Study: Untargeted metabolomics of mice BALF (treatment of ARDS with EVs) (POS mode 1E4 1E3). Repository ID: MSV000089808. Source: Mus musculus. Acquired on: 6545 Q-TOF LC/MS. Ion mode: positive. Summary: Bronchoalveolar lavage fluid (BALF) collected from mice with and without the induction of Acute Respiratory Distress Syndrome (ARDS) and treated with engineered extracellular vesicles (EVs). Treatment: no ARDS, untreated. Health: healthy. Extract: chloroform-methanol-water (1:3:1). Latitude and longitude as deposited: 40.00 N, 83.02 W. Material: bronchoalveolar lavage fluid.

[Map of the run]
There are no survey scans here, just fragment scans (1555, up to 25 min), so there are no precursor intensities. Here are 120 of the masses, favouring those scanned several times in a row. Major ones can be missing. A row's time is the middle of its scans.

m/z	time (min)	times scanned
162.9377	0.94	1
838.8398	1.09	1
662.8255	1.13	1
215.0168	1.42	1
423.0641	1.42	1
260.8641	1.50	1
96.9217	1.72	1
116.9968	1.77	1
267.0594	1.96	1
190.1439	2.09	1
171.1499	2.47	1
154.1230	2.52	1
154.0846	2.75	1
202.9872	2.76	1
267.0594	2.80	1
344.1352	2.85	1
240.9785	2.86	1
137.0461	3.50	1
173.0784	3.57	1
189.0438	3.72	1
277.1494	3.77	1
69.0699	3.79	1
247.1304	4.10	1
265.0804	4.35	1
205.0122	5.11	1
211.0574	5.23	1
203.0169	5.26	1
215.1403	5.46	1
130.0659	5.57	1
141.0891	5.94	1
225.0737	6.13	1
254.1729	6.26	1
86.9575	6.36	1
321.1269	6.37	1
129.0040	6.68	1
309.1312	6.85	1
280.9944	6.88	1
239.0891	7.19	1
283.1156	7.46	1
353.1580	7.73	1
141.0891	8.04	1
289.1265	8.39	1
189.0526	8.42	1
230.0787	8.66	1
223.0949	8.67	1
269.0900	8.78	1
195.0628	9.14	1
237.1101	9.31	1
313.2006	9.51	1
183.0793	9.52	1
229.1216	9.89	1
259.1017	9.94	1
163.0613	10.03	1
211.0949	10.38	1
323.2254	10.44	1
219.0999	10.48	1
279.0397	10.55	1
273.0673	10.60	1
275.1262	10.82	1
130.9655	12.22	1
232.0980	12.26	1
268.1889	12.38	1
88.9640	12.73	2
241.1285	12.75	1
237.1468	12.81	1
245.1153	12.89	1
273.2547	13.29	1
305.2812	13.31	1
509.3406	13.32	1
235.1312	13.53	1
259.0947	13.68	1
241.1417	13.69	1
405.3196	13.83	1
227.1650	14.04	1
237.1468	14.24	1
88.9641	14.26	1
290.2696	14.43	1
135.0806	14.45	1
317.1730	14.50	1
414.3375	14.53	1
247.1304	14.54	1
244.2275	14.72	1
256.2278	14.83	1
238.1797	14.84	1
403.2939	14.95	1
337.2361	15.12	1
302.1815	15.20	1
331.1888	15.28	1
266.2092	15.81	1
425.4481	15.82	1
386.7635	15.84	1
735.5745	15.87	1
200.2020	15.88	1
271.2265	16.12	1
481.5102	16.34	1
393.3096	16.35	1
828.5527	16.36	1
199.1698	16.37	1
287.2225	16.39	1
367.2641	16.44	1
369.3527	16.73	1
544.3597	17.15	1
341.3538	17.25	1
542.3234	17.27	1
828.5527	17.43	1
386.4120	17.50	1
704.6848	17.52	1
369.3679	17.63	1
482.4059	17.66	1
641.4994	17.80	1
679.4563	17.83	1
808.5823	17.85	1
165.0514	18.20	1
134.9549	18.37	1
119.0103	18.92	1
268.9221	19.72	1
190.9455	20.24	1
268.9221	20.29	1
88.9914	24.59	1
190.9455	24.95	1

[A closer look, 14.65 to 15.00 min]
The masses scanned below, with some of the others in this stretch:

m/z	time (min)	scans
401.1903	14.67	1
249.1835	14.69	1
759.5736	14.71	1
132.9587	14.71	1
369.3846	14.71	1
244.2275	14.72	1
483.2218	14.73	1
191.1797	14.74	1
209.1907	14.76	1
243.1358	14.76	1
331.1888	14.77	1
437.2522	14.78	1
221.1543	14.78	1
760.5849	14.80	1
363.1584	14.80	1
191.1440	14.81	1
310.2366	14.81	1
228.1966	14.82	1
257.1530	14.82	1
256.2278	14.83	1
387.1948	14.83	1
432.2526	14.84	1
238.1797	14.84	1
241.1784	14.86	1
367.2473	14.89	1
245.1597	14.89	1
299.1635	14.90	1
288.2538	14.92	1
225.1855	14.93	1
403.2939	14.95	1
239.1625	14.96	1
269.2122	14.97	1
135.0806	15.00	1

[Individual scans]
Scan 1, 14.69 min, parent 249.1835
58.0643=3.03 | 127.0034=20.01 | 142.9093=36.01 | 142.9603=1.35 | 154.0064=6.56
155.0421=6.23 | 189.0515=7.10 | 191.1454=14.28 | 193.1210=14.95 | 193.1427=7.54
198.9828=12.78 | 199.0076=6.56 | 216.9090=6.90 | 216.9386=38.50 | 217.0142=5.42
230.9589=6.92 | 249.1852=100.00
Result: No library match. No confident formula. Losses from the precursor: C4H8 to 193.1210.

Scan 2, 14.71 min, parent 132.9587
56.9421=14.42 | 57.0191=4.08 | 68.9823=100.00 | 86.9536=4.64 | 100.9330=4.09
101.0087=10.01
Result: Likely inorganic or metal-containing ion. Estimated probability 0.80.

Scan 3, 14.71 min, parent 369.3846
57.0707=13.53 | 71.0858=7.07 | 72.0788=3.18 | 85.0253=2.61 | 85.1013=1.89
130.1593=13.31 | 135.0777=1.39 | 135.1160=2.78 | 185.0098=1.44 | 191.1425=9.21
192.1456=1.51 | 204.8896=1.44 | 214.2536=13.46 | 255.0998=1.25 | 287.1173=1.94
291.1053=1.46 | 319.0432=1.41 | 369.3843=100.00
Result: Composition C23H49N2O+; not identified further. Estimated probability 0.91.
Chance of each structure for C23H48N2O [M+H]+:
- 0.07 Stearamidopropyl dimethylamine, CCCCCCCCCCCCCCCCCC(=O)NCCCN(C)C
- 0.06 1-octyl-3-tetradecylurea, CCCCCCCCCCCCCCNC(=O)NCCCCCCCC
- 0.87 something else
Fragment ions:
- 369.3843 = C23H49N2O+ precursor
- 214.2536 = C14H32N+
- 130.1593 = C8H20N+
- 85.1013 = C6H13+
- 71.0858 = C5H11+
- 57.0707 = C4H9+

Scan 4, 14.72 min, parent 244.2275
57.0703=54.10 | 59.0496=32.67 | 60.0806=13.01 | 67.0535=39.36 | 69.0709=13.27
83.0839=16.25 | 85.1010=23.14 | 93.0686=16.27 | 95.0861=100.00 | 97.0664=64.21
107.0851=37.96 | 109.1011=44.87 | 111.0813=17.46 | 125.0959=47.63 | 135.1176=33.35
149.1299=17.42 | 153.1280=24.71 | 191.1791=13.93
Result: Composition C14H30NO2+; not identified further. Estimated probability 1.00.
Fragment ions:
- 191.1791 = C14H23+ (2 H2O + NH3 lost)
- 125.0959 = C8H13O+
- 111.0813 = C7H11O+
- 109.1011 = C8H13+
- 107.0851 = C8H11+
- 95.0861 = C7H11+
- 85.1010 = C6H13+
- 69.0709 = C5H9+
- 67.0535 = C5H7+
- 59.0496 = C3H7O+
- 57.0703 = C4H9+

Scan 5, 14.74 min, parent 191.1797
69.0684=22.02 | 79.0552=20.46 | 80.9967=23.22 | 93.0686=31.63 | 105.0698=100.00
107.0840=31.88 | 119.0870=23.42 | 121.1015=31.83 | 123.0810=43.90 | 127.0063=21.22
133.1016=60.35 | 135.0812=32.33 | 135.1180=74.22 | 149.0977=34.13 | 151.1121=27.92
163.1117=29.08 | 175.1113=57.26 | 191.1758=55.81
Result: Tentative composition C14H23+.

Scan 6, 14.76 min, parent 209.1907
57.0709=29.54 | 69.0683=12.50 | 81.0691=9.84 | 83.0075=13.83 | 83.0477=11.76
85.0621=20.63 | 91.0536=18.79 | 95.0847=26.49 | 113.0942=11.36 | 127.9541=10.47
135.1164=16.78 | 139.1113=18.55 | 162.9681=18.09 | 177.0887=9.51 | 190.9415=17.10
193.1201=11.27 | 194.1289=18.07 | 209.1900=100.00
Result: Tentative composition C14H25O+.

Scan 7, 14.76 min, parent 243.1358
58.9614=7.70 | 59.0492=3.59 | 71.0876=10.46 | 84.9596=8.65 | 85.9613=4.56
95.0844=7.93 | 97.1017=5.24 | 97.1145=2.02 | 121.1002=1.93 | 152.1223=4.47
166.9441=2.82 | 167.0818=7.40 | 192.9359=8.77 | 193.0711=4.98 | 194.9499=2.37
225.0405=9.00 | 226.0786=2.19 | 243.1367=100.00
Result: Tentative composition C14H20NaO2+. This ion alone may not settle the call.

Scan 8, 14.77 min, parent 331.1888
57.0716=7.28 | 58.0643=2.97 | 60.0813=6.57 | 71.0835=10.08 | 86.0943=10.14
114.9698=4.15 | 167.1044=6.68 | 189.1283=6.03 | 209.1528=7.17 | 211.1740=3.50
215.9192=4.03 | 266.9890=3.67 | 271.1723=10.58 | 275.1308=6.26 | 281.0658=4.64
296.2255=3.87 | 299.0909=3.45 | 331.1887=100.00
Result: Composition C18H28NaO4+; not identified further. This ion alone may not settle the call.

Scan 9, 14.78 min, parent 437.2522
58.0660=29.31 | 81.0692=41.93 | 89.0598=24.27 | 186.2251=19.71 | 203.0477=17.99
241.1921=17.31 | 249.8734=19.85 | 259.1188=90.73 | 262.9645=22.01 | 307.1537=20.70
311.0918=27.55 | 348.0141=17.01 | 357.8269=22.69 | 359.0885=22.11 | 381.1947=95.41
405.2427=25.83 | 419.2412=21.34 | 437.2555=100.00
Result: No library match. No confident formula. Losses from the precursor: H2O to 419.2412.

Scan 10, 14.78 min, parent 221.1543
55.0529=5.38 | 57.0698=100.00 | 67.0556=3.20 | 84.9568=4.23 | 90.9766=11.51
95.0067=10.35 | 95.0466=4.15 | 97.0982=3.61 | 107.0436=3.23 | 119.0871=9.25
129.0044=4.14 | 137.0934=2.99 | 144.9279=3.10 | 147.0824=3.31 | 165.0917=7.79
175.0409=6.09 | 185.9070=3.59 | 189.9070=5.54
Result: Composition C14H21O2+; not identified further. A better scan would help confirm this. Estimated probability 0.95.
Fragment ions:
- 165.0917 = C10H13O2+ (C4H8 lost)
- 57.0698 = C4H9+

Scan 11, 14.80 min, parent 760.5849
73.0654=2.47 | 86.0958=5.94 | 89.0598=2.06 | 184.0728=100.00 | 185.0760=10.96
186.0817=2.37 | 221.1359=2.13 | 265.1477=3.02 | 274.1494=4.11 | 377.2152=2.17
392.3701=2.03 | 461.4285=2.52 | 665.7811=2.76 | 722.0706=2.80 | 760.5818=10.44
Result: Fragments are those of a phosphatidylcholine. Mass fits PC 34:1, C42H82NO8P, as [M+H]+.
Fragment ions:
- 760.5818 = C42H83NO8P+ precursor
- 184.0728 = C5H15NO4P+
- 86.0958 = C5H12N+

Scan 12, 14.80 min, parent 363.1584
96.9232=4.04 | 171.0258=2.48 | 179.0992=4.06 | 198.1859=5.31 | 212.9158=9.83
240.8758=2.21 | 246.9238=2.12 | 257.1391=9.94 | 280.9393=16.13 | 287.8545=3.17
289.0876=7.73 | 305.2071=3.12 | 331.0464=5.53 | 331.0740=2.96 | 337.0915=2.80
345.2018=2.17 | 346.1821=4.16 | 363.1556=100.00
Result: Tentative composition C21H24NaO4+. This ion alone may not settle the call.

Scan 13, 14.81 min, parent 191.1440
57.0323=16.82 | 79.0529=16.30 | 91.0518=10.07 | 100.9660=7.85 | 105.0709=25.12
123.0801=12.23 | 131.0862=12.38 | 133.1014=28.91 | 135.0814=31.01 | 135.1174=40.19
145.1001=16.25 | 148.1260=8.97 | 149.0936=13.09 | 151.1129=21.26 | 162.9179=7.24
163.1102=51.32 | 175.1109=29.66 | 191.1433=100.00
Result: Tentative composition C13H19O+. Estimated probability 0.84.
Chance of each structure for C13H18O [M+H]+:
- 0.25 4-[(E)-but-2-enylidene]-3,5,5-trimethylcyclohex-2-en-1-one, CC=CC=C1C(C)=CC(=O)CC1(C)C
- 0.09 3-(4-Isopropylphenyl)isobutyraldehyde, CC(C=O)Cc1ccc(C(C)C)cc1
- 0.07 C=CC=CC1C(=C)CC(=O)CC1(C)C
- 0.59 something else
Fragment ions:
- 191.1433 = C13H19O+ precursor
- 151.1129 = C10H15O+ (C3H4 lost)
- 135.1174 = C10H15+ (C3H4O lost)
- 135.0814 = C9H11O+ (C4H8 lost)
- 133.1014 = C10H13+ (C3H6O lost)
- 131.0862 = C10H11+ (C3H8O lost)
- 123.0801 = C8H11O+ (C5H8 lost)
- 105.0709 = C8H9+ (C5H10O lost)

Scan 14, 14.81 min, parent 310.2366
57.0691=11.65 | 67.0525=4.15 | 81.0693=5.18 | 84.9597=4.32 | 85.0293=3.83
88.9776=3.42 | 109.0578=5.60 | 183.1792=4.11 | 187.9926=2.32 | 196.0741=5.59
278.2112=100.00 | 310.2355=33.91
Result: Tentative composition C16H33NNaO3+. This ion alone may not settle the call.

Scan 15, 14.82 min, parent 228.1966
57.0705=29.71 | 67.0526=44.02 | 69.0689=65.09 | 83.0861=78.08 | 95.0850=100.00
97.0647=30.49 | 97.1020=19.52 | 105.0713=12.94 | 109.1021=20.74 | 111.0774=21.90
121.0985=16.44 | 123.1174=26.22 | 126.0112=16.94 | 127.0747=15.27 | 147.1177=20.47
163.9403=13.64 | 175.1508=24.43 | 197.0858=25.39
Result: Composition C13H26NO2+; not identified further. A better scan would help confirm this. Estimated probability 0.98.
Fragment ions:
- 147.1177 = C11H15+
- 127.0747 = C7H11O2+
- 123.1174 = C9H15+
- 109.1021 = C8H13+
- 97.1020 = C7H13+
- 97.0647 = C6H9O+
- 95.0850 = C7H11+
- 83.0861 = C6H11+
- 57.0705 = C4H9+

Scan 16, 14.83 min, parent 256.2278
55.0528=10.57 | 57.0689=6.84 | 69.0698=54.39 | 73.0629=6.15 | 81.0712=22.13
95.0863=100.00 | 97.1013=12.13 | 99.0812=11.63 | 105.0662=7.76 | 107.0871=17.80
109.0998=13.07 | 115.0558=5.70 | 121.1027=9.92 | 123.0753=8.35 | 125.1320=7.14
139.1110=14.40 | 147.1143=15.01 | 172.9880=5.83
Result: Ion C15H30NO2+, likely [M+NH4]+ of C15H26O2; structure open. A better scan would help confirm this. Estimated probability 0.78.
Fragment ions:
- 139.1110 = C9H15O+
- 125.1320 = C9H17+
- 99.0812 = C6H11O+
- 97.1013 = C7H13+
- 95.0863 = C7H11+
- 69.0698 = C5H9+

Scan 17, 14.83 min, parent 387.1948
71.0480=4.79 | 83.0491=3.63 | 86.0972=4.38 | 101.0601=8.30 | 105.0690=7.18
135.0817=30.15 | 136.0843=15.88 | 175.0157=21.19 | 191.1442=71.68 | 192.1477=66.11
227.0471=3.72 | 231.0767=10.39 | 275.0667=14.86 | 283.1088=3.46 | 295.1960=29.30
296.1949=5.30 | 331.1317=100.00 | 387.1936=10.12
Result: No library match. No confident formula. Losses from the precursor: C4H8 to 331.1317.

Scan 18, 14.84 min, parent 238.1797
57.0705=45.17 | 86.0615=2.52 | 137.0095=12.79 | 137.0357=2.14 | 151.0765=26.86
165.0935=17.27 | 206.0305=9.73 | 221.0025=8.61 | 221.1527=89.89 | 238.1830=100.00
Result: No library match. No confident formula. Losses from the precursor: NH3 to 221.1527.

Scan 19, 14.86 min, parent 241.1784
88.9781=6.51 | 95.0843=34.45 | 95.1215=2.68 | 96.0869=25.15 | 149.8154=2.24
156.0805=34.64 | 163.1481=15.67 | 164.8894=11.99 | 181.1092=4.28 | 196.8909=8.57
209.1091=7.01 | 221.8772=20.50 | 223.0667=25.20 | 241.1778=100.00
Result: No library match. No confident formula.

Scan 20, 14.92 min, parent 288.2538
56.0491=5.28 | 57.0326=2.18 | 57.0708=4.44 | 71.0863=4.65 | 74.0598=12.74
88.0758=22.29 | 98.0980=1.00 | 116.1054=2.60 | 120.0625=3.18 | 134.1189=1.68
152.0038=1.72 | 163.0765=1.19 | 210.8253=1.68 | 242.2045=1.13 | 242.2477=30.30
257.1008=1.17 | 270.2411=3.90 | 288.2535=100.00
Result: Tentative composition C16H34NO3+. A better scan would help confirm this. Estimated probability 0.77.
Fragment ions:
- 288.2535 = C16H34NO3+ precursor
- 242.2477 = C15H32NO+ (CH2O2 lost)
- 88.0758 = C4H10NO+
- 74.0598 = C3H8NO+
- 71.0863 = C5H11+
- 57.0708 = C4H9+
- 57.0326 = C3H5O+
- 56.0491 = C3H6N+

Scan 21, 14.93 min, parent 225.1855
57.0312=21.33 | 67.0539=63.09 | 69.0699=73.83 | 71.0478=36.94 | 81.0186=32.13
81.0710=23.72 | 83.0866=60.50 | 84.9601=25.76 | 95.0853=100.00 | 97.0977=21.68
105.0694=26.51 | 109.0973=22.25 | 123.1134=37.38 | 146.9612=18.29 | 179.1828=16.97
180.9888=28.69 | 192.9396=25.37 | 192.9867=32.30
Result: Composition C14H25O2+; not identified further.

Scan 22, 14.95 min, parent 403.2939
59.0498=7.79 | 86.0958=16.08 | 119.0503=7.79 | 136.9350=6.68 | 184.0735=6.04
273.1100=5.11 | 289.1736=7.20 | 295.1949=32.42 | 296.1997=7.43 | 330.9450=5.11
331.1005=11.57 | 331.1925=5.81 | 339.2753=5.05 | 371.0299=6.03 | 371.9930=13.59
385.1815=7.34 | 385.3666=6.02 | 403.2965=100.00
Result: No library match. No confident formula.

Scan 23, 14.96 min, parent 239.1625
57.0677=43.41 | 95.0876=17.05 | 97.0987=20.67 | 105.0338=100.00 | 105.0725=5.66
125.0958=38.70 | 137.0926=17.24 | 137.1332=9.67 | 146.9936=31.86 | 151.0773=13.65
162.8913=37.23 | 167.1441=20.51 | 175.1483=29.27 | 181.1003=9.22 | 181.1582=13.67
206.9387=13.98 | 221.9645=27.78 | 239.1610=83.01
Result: Tentative composition C12H24NaO3+. A better scan would help confirm this.

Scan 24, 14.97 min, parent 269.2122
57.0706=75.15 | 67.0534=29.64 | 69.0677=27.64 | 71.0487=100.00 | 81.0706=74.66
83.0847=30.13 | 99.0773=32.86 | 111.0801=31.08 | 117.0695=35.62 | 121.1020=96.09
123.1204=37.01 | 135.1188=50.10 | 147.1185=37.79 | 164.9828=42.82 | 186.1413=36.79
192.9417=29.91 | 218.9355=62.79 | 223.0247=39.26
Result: Composition C16H29O3+; not identified further.

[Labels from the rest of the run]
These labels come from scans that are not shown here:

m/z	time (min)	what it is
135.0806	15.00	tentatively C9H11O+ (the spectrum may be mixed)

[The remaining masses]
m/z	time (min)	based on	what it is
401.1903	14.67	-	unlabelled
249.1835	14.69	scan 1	unlabelled
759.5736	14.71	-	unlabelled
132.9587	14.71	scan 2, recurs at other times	probably an inorganic or metal-containing ion (perhaps background, or a peak's tail)
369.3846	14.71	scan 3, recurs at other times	C23H49N2O+ (perhaps background, or a peak's tail)
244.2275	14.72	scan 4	C14H30NO2+
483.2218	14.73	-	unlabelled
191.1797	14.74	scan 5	tentatively C14H23+
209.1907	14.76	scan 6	tentatively C14H25O+
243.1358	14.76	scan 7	tentatively C14H20NaO2+
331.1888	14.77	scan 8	probably C18H28NaO4+
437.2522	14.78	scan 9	unlabelled
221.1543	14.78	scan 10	probably C14H21O2+
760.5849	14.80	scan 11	PC 34:1, C42H82NO8P [M+H]+
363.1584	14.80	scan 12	tentatively C21H24NaO4+
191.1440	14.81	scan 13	tentatively C13H19O+
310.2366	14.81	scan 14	tentatively C16H33NNaO3+
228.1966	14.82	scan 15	probably C13H26NO2+
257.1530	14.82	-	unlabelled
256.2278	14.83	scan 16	probably C15H26O2 [M+NH4]+
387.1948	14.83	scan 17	unlabelled
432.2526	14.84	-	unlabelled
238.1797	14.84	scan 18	unlabelled
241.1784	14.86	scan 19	unlabelled
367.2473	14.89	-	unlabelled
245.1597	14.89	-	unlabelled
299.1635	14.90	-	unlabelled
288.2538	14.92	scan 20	tentatively C16H34NO3+
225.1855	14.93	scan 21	probably C14H25O2+
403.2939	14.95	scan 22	unlabelled
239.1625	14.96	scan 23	tentatively C12H24NaO3+
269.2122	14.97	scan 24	probably C16H29O3+